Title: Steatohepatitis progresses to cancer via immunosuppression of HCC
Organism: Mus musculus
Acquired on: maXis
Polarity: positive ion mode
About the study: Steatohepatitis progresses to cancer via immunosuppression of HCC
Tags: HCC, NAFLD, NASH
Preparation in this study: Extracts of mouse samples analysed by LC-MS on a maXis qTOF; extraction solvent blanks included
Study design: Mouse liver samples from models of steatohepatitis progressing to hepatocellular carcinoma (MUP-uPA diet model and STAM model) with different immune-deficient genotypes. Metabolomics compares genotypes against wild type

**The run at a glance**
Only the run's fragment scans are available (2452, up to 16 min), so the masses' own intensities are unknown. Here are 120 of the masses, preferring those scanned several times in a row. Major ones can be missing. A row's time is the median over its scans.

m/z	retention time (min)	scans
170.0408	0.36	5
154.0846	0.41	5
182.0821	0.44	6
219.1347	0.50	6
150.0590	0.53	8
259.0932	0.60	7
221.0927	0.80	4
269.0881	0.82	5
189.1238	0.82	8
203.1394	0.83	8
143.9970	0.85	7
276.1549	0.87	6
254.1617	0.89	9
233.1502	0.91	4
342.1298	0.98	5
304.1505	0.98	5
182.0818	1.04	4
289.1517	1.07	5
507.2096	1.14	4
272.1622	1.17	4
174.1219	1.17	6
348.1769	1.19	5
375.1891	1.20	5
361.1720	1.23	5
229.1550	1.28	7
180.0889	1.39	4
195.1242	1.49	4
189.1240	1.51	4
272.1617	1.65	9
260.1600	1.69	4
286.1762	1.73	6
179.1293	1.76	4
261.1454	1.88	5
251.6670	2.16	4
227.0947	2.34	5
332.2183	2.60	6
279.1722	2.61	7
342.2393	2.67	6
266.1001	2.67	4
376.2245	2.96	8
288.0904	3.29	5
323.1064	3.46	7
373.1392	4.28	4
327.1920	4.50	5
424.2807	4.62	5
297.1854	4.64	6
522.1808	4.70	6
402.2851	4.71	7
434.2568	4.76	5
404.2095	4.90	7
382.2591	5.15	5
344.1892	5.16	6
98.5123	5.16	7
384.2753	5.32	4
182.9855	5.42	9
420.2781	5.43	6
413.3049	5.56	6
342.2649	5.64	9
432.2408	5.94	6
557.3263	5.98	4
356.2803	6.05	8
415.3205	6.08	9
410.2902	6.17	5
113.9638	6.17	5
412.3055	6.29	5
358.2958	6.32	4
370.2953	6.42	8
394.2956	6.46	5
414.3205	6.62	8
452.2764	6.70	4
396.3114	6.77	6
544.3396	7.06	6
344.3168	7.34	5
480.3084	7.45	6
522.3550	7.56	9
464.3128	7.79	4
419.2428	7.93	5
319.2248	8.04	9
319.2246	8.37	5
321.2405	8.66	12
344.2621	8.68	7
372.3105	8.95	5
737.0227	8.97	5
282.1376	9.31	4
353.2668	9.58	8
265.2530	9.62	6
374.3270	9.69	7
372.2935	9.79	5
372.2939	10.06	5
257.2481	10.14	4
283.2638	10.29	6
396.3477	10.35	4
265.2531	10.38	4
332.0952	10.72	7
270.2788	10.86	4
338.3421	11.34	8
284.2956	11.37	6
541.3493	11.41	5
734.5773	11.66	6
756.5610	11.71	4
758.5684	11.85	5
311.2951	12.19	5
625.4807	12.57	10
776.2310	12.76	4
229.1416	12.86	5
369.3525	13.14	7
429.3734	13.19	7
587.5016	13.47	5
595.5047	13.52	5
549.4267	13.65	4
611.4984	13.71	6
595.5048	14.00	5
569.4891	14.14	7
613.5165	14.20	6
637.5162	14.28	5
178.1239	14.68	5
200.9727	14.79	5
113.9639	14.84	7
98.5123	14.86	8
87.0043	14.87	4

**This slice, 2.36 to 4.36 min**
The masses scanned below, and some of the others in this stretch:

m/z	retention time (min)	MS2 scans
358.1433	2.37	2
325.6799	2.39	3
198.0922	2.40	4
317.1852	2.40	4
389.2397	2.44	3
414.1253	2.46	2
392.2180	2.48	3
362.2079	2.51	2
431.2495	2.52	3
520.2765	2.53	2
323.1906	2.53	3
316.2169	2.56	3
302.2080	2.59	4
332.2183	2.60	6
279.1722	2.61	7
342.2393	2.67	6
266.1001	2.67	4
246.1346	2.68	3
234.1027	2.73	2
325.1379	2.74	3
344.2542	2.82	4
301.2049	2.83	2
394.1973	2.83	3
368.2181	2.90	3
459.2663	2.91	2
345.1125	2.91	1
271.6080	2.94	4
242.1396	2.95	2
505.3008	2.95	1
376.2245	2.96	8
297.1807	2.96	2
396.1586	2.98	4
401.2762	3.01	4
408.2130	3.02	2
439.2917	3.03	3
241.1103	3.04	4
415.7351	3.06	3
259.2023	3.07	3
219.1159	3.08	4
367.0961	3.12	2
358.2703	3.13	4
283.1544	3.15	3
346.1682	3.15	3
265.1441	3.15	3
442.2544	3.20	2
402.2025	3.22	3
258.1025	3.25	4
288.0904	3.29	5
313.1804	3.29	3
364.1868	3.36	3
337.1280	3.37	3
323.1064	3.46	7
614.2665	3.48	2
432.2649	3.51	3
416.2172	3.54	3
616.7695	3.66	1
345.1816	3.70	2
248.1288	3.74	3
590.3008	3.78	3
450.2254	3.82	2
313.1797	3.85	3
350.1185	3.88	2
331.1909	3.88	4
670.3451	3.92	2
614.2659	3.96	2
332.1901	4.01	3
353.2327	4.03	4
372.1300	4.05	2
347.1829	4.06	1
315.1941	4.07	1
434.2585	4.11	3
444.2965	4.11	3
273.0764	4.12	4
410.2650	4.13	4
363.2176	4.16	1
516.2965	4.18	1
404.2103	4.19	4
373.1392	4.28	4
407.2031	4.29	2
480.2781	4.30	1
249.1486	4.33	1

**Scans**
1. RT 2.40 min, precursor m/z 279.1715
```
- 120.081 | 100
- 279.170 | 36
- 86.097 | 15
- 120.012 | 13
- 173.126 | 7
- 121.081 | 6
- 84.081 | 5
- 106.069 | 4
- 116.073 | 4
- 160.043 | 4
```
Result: Tentatively H-Phe-Leu-OH, CC(C)CC(NC(=O)C(N)Cc1ccccc1)C(=O)O or a related isomer (C15H22N2O3, [M+H]+).
Peak assignments:
84.081: C5H10N+
86.097: C5H12N+
120.081: C8H10N+
279.170: C15H23N2O3+ precursor

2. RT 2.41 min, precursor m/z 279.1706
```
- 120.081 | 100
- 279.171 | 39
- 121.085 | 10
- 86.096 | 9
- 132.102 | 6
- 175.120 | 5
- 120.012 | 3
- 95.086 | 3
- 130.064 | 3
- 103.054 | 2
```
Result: Tentatively H-Phe-Leu-OH, CC(C)CC(NC(=O)C(N)Cc1ccccc1)C(=O)O or a related isomer (C15H22N2O3, [M+H]+). Likely class: Carboxylic acids and derivatives.
Peak assignments:
86.096: C5H12N+
120.081: C8H10N+
132.102: C6H14NO2+
279.171: C15H23N2O3+ precursor

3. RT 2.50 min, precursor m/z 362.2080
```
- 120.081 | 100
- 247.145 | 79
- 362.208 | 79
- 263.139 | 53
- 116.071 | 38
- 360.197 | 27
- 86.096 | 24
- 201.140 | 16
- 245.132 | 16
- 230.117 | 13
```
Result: Tentatively Val-Phe-Pro, CC(C)C(N)C(=O)NC(Cc1ccccc1)C(=O)N1CCCC1C(=O)O or a related isomer (C19H27N3O4, [M+H]+).
Peak assignments:
86.096: C5H12N+
116.071: C5H10NO2+
120.081: C8H10N+
201.140: C13H17N2+
230.117: C14H16NO2+
247.145: C14H19N2O2+
263.139: C14H19N2O3+
362.208: C19H28N3O4+ precursor

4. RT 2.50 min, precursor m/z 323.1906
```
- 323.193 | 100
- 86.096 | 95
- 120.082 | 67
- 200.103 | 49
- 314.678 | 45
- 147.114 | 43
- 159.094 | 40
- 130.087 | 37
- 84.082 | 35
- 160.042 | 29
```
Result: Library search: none. Formula: undetermined. Small ions: 86.096 C5H12N+, 84.082 C5H10N+.

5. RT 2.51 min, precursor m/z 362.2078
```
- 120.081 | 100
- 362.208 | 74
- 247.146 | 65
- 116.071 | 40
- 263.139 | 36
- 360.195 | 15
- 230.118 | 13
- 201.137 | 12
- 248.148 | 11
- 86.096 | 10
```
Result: Tentatively Val-Phe-Pro, CC(C)C(N)C(=O)NC(Cc1ccccc1)C(=O)N1CCCC1C(=O)O or a related isomer (C19H27N3O4, [M+H]+). Likely class: Carboxylic acids and derivatives.
Peak assignments:
86.096: C5H12N+
116.071: C5H10NO2+
120.081: C8H10N+
201.137: C13H17N2+
230.118: C14H16NO2+
247.146: C14H19N2O2+
263.139: C14H19N2O3+
362.208: C19H28N3O4+ precursor

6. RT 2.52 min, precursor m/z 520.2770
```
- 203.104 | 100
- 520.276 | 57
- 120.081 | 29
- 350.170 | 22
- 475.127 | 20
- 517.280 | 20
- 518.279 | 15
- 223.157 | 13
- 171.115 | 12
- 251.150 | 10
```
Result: Likely formula C25H37N5O7 ([M+H]+, ion C25H38N5O7+). This scan alone may not settle the call.
Peak assignments:
120.081: C8H10N+
203.104: C8H15N2O4+
520.276: C25H38N5O7+ precursor

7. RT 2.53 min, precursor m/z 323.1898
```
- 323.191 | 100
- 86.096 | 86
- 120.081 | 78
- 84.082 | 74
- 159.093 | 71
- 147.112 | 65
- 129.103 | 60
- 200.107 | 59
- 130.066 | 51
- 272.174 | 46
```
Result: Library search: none. Formula: undetermined. Small ions: 130.066 C9H8N+, 120.081 C8H10N+, 86.096 C5H12N+, 84.082 C5H10N+.

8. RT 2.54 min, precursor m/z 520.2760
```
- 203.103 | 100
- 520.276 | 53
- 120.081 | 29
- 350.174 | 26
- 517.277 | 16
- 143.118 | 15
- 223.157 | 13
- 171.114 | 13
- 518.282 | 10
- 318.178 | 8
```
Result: Likely formula C25H37N5O7 ([M+H]+, ion C25H38N5O7+). Likely class: Polypeptides. This scan alone may not settle the call.
Peak assignments:
120.081: C8H10N+
143.118: C7H15N2O+
171.114: C8H15N2O2+
203.103: C8H15N2O4+
520.276: C25H38N5O7+ precursor

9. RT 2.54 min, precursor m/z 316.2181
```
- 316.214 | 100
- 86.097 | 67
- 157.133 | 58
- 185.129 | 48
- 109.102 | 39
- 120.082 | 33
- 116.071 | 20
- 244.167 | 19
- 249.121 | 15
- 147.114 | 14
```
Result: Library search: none. Formula: undetermined. Small ions: 116.071 C5H10NO2+, 109.102 C8H13+, 86.097 C5H12N+.

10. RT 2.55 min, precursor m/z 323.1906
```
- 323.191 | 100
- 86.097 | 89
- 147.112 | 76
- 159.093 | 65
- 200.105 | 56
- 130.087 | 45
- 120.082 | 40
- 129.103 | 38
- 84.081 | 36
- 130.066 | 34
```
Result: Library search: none. Formula: undetermined. Small ions: 130.066 C9H8N+, 86.097 C5H12N+, 84.081 C5H10N+.

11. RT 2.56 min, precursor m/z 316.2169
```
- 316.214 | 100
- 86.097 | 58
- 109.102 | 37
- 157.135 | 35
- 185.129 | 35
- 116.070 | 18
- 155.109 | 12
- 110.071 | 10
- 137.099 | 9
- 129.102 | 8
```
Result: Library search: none. Formula: undetermined. Small ions: 116.070 C5H10NO2+, 109.102 C8H13+, 86.097 C5H12N+.

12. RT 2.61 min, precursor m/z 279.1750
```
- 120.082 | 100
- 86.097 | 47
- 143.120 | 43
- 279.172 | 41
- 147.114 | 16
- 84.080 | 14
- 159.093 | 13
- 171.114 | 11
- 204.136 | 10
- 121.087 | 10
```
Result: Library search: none. Formula: undetermined. Small ions: 143.120 C7H15N2O+, 86.097 C5H12N+, 84.080 C5H10N+.

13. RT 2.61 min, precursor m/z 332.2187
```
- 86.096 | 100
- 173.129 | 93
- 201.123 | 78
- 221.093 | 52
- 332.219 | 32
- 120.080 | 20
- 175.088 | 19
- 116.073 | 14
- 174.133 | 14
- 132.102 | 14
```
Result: Likely formula C15H29N3O5 ([M+H]+, ion C15H30N3O5+). This scan alone may not settle the call.
Peak assignments:
86.096: C5H12N+
120.080: C8H10N+
132.102: C6H14NO2+
173.129: C8H17N2O2+
175.088: C10H11N2O+
201.123: C9H17N2O3+
332.219: C15H30N3O5+ precursor

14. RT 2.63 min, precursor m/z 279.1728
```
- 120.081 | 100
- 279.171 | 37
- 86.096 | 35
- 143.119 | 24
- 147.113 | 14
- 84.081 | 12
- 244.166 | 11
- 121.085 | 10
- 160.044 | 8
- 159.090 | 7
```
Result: Best ion formula, uncertain: C15H23N2O3+.
Peak assignments:
84.081: C5H10N+
86.096: C5H12N+
120.081: C8H10N+
143.119: C7H15N2O+
147.113: C6H15N2O2+
159.090: C10H11N2+
279.171: C15H23N2O3+ precursor

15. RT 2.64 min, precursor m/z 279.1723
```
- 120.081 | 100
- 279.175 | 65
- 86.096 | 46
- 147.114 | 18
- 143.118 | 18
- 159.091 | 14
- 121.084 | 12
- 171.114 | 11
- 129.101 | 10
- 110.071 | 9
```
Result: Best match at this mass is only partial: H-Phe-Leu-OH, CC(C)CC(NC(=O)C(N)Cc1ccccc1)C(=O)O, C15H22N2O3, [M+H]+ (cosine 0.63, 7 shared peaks). Ranked ion formulas (unconfirmed): C15H23N2O3+ 0.42; C12H27N2O3S+ 0.14. Small ions: 86.096 C5H12N+.

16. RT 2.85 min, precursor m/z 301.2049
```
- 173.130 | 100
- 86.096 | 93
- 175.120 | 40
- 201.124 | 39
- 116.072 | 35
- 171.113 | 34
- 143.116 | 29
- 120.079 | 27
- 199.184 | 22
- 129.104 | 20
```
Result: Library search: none. Formula: undetermined. Small ions: 129.104 C6H13N2O+, 86.096 C5H12N+.

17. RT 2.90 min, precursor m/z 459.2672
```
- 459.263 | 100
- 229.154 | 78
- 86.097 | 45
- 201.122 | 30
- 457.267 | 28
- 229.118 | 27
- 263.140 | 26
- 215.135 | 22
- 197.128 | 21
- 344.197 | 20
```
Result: Likely formula C21H38N4O5S ([M+H]+, ion C21H39N4O5S+). This scan alone may not settle the call.
Peak assignments:
86.097: C5H12N+
197.128: C10H17N2O2+
201.122: C9H17N2O3+
229.118: C10H17N2O4+
229.154: C11H21N2O3+
459.263: C21H39N4O5S+ precursor

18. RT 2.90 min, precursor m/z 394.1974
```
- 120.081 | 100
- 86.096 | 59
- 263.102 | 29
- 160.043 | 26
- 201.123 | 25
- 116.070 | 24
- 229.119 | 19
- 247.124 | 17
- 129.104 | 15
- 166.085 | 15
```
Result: Likely formula C19H27N3O6 ([M+H]+, ion C19H28N3O6+).
Peak assignments:
86.096: C5H12N+
116.070: C5H10NO2+
120.081: C8H10N+
129.104: C6H13N2O+
166.085: C9H12NO2+
201.123: C9H17N2O3+
229.119: C10H17N2O4+
247.124: C17H15N2+
263.102: C13H15N2O4+
Candidates for C19H27N3O6 [M+H]+, with the chance of each:
Leu-Asp-Phe, CC(C)CC(N)C(=O)NC(CC(=O)O)C(=O)NC(Cc1ccccc1)C(=O)O (15%)
Asp-Leu-Phe, CC(C)CC(NC(=O)C(N)CC(=O)O)C(=O)NC(Cc1ccccc1)C(=O)O (13%)
Phe-Asp-Leu, CC(C)CC(NC(=O)C(CC(=O)O)NC(=O)C(N)Cc1ccccc1)C(=O)O (6%)
Asp-Phe-Leu, CC(C)CC(NC(=O)C(Cc1ccccc1)NC(=O)C(N)CC(=O)O)C(=O)O (5%)
Asp-Ile-Phe, CCC(C)C(NC(=O)C(N)CC(=O)O)C(=O)NC(Cc1ccccc1)C(=O)O (4%)
not listed (57%)

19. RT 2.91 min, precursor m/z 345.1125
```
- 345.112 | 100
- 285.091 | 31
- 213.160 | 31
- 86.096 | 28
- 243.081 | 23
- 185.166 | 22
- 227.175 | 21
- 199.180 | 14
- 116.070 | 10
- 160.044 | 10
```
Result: Best ion formula, uncertain: C14H21N2O6S+.
Peak assignments:
86.096: C5H12N+
116.070: C5H10NO2+
160.044: C6H10NO2S+
213.160: C11H21N2O2+
243.081: C10H15N2O3S+
285.091: C12H17N2O4S+
345.112: C14H21N2O6S+ precursor

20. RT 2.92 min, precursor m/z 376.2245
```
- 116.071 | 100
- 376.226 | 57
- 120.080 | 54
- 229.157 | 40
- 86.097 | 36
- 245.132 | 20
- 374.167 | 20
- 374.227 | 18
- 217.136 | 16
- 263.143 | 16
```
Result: Likely formula C20H29N3O4 ([M+H]+, ion C20H30N3O4+).
Peak assignments:
86.097: C5H12N+
116.071: C5H10NO2+
120.080: C8H10N+
245.132: C19H17+
263.143: C19H19O+
376.226: C20H30N3O4+ precursor
Candidates for C20H29N3O4 [M+H]+, with the chance of each:
Ile-Phe-Pro, CCC(C)C(N)C(=O)NC(Cc1ccccc1)C(=O)N1CCCC1C(=O)O (20%)
Leu-Phe-Pro, CC(C)CC(N)C(=O)NC(Cc1ccccc1)C(=O)N1CCCC1C(=O)O (16%)
Phe-Leu-Pro, CC(C)CC(NC(=O)C(N)Cc1ccccc1)C(=O)N1CCCC1C(=O)O (10%)
Phe-Ile-Pro, CCC(C)C(NC(=O)C(N)Cc1ccccc1)C(=O)N1CCCC1C(=O)O (10%)
Phe-Pro-Ile, CCC(C)C(NC(=O)C1CCCN1C(=O)C(N)Cc1ccccc1)C(=O)O (5%)
not listed (39%)

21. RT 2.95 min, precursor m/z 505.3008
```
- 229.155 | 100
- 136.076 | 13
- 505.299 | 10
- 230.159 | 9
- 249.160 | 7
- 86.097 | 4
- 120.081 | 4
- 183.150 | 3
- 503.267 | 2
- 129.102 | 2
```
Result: Tentatively CCC(C)C(NC(=O)C1CCCN1C(=O)C(NC(=O)C(N)Cc1ccc(O)cc1)C(C)CC)C(=O)O or a related isomer (C26H40N4O6, [M+H]+).
Peak assignments:
136.076: C8H10NO+
229.155: C11H21N2O3+
249.160: C14H21N2O2+
505.299: C26H41N4O6+ precursor
Candidates for C26H40N4O6 [M+H]+, with the chance of each:
CCC(C)C(NC(=O)C1CCCN1C(=O)C(NC(=O)C(N)Cc1ccc(O)cc1)C(C)CC)C(=O)O (38%)
CCC(C)C(NC(=O)C1CCCN1C(=O)C(CC(C)C)NC(=O)C(N)Cc1ccc(O)cc1)C(=O)O (in silico) (3%)
CCC(C)C(NC(=O)C(N)Cc1ccc(O)cc1)C(=O)N1CCCC1C(=O)NC(CC(C)C)C(=O)O (in silico) (3%)
not listed (56%)

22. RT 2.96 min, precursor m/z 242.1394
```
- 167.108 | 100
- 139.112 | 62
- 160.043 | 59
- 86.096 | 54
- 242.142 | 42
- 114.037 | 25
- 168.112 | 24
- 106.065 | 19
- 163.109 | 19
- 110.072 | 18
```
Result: Best ion formula, uncertain: C12H20NO4+.
Peak assignments:
86.096: C5H12N+
106.065: C7H8N+
139.112: C9H15O+
167.108: C10H15O2+

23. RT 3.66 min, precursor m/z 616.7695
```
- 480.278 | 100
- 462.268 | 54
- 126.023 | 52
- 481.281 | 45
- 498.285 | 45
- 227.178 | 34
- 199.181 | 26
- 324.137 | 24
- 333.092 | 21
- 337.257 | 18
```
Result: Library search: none. Formula: undetermined.

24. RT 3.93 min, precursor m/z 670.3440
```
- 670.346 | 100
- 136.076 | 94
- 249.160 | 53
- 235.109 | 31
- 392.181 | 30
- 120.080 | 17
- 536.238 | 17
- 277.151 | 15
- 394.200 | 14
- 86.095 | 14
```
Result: Best ion formula, uncertain: C34H48N5O9+.
Peak assignments:
120.080: C8H10N+
136.076: C8H10NO+
235.109: C12H15N2O3+
249.160: C14H21N2O2+
277.151: C10H21N4O5+
670.346: C34H48N5O9+ precursor
Candidates for C34H47N5O9 [M+H]+, with the chance of each:
CC(C)CC(NC(=O)C(N)CCC(=O)O)C(=O)NC(Cc1ccccc1)C(=O)NC(Cc1ccc(O)cc1)C(=O)NC(C(=O)O)C(C)C (14%)
not listed (86%)

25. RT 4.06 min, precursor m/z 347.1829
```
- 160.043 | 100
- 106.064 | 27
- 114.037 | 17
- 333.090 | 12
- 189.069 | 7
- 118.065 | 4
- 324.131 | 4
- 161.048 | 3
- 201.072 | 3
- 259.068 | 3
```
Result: Best ion formula, uncertain: C20H27O5+. This scan alone may not settle the call. Some main peaks are unassigned, so the spectrum may be mixed.

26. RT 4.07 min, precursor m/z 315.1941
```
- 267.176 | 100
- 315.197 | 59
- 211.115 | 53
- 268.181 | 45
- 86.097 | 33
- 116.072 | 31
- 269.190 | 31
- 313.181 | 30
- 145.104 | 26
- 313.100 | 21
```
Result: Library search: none. Formula: undetermined. Mass differences fit CH2O2 to 269.190. Small ions: 116.072 C5H10NO2+, 86.097 C5H12N+.

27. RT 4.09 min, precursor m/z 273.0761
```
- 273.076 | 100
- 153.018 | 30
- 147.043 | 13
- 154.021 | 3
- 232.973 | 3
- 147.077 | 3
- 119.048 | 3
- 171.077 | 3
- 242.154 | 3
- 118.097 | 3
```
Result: Likely formula C15H12O5 ([M+H]+, ion C15H13O5+).
Peak assignments:
119.048: C8H7O+
147.043: C9H7O2+
153.018: C7H5O4+
273.076: C15H13O5+ precursor

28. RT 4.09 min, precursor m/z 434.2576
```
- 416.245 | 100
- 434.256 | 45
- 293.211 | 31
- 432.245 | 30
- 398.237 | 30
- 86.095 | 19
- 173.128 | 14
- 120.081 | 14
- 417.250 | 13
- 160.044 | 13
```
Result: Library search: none. Formula: undetermined. Mass differences fit H2O to 416.245, 2 H2O to 398.237. Small ions: 120.081 C8H10N+.

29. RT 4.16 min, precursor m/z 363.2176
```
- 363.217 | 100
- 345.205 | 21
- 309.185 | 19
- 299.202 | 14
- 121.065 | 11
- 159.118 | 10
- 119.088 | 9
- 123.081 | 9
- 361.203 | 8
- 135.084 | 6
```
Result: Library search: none. Formula: undetermined. Mass differences fit H2O to 345.205, 3 H2O to 309.185, CH2O2 + H2O to 299.202.

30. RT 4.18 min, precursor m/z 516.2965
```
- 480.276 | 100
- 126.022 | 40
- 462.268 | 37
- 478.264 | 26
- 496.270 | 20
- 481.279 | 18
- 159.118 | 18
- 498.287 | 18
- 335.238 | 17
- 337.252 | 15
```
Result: Likely taurohyocholic acid, CC(CCC(=O)NCCS(=O)(=O)O)C1CCC2C3C(O)C(O)C4CC(O)CCC4(C)C3CCC12C or a close isomer (C26H45NO7S, [M+H]+).
Peak assignments:
126.022: C2H8NO3S+
159.118: C12H15+
337.252: C24H33O+
462.268: C26H40NO4S+
480.276: C26H42NO5S+
498.287: C26H44NO6S+
Candidates for C26H45NO7S [M+H]+, with the chance of each:
taurohyocholic acid, CC(CCC(=O)NCCS(=O)(=O)O)C1CCC2C3C(O)C(O)C4CC(O)CCC4(C)C3CCC12C (25%)
CC(CCC(=O)NCCS(=O)(=O)O)C1CCC2C3CC(O)C4CC(O)CCC4(C)C3CC(O)C12C (5%)
CC(CCC(=O)NCCS(=O)(=O)O)C1CCC2C3(O)CCC4CC(O)CCC4(C)C3CC(O)C12C (3%)
not listed (67%)

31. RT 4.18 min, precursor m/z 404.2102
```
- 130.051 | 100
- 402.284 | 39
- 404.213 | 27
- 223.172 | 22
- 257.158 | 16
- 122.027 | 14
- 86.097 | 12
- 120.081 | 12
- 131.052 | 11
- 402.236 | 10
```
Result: Best ion formula, uncertain: C19H34NO6S+. This scan alone may not settle the call.
Peak assignments:
86.097: C5H12N+
120.081: C8H10N+
122.027: C3H8NO2S+
130.051: C5H8NO3+
223.172: C14H23O2+
257.158: C14H25O2S+
404.213: C19H34NO6S+ precursor

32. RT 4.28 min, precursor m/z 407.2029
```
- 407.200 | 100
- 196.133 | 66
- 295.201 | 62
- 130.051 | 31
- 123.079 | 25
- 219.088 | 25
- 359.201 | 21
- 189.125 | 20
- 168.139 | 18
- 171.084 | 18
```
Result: Best ion formula, uncertain: C18H35N2O4S2+. This scan alone may not settle the call.
Peak assignments:
123.079: C8H11O+
130.051: C5H8NO3+
168.139: C10H18NO+
171.084: C9H15OS+
189.125: C8H17N2O3+
196.133: C11H18NO2+
219.088: C10H19OS2+
295.201: C16H27N2O3+
359.201: C17H31N2O4S+
407.200: C18H35N2O4S2+ precursor

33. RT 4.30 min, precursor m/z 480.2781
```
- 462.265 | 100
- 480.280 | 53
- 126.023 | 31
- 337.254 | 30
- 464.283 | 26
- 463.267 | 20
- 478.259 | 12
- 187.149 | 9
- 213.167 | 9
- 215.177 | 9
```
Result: Likely Taurocholic acid, CC(CCC(=O)NCCS(=O)(=O)O)C1CCC2C3C(O)CC4CC(O)CCC4(C)C3CC(O)C12C or a close isomer (C26H45NO7S, [M+H-2H2O]+).
Peak assignments:
126.023: C2H8NO3S+
187.149: C14H19+
213.167: C13H25S+
462.265: C26H40NO4S+
480.280: C26H42NO5S+ precursor
Candidates for C26H45NO7S [M+H-2H2O]+, with the chance of each:
Taurocholic acid, CC(CCC(=O)NCCS(=O)(=O)O)C1CCC2C3C(O)CC4CC(O)CCC4(C)C3CC(O)C12C (17%)
taurohyocholic acid, CC(CCC(=O)NCCS(=O)(=O)O)C1CCC2C3C(O)C(O)C4CC(O)CCC4(C)C3CCC12C (15%)
CC(CCC(=O)NCCS(=O)(=O)O)C1CCC2C3C(O)CC4CC(O)CCC4(C)C3C(O)CC12C (4%)
not listed (64%)

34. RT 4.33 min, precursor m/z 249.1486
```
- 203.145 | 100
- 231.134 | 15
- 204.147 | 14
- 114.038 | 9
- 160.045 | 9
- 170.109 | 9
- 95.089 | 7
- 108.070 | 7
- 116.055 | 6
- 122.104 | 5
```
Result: Likely formula C15H20O3 ([M+H]+, ion C15H21O3+).
Peak assignments:
203.145: C14H19O+

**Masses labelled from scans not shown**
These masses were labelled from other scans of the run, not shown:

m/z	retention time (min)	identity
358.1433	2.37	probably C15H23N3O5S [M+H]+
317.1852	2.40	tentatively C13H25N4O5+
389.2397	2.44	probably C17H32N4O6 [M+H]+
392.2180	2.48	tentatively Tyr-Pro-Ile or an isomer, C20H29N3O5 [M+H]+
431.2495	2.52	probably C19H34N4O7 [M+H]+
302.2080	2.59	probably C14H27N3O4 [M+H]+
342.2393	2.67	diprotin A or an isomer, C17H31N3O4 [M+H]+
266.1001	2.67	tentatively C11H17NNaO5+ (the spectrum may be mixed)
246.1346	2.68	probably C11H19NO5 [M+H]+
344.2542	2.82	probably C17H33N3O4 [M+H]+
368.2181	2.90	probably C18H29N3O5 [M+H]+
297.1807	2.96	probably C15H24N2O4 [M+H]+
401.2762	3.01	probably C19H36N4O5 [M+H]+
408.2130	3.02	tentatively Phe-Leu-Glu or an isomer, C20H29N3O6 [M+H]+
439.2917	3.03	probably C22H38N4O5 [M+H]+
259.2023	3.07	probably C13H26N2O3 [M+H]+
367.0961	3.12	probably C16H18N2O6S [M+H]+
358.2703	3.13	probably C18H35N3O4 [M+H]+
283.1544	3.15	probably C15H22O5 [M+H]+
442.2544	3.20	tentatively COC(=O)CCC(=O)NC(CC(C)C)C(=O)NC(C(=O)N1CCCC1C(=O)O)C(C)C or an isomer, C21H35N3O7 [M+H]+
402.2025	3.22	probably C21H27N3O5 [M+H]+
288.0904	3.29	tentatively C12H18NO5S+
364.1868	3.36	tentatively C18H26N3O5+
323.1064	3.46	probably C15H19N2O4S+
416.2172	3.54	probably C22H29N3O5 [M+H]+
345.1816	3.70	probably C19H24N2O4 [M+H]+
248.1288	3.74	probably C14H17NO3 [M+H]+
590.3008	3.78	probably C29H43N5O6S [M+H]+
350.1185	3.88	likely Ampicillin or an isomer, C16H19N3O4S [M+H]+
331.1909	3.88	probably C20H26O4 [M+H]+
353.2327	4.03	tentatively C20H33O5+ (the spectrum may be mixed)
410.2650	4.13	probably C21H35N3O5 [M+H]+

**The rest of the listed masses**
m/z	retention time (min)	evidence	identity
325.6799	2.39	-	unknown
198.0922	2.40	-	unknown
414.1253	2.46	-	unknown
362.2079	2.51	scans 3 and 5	tentatively Val-Phe-Pro or an isomer, C19H27N3O4 [M+H]+
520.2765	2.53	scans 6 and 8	probably C25H37N5O7 [M+H]+
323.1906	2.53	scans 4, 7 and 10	unknown
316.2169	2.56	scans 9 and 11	unknown
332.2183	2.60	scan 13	probably C15H29N3O5 [M+H]+
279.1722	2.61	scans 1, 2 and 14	tentatively H-Phe-Leu-OH or an isomer, C15H22N2O3 [M+H]+
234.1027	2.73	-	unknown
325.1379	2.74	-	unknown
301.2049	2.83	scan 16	unknown
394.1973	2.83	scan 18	probably C19H27N3O6 [M+H]+
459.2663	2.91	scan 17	probably C21H38N4O5S [M+H]+
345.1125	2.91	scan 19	tentatively C14H21N2O6S+
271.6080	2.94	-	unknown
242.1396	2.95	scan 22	tentatively C12H20NO4+
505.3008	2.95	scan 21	tentatively CCC(C)C(NC(=O)C1CCCN1C(=O)C(NC(=O)C(N)Cc1ccc(O)cc1)C(C)CC)C(=O)O or an isomer, C26H40N4O6 [M+H]+
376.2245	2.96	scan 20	probably C20H29N3O4 [M+H]+
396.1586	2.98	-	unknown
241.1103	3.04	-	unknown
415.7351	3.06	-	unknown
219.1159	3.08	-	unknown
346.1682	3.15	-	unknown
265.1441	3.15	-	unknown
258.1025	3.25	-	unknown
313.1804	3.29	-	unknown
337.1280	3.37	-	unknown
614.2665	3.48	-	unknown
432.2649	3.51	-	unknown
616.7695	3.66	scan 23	unknown
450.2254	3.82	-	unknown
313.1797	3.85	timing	probably [M+H-H2O]+ of the molecule that gives 331.1909 (C20H26O4)
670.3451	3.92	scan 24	tentatively C34H48N5O9+
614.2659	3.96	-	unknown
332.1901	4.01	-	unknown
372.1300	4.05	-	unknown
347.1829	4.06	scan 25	tentatively C20H27O5+ (the spectrum may be mixed)
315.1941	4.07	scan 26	unknown
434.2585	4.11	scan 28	unknown
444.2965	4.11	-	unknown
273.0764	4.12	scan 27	probably C15H12O5 [M+H]+
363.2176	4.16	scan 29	unknown
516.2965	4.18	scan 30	likely taurohyocholic acid or an isomer, C26H45NO7S [M+H]+
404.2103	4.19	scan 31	tentatively C19H34NO6S+
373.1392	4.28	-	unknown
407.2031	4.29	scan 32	tentatively C18H35N2O4S2+
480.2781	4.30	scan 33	likely Taurocholic acid or an isomer, C26H45NO7S [M+H-2H2O]+
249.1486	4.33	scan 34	probably C15H20O3 [M+H]+

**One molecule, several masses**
- At 3.88 min, 2 masses probably come from one molecule, C20H26O4: 331.1909 [M+H]+ and 313.1797 [M+H-H2O]+.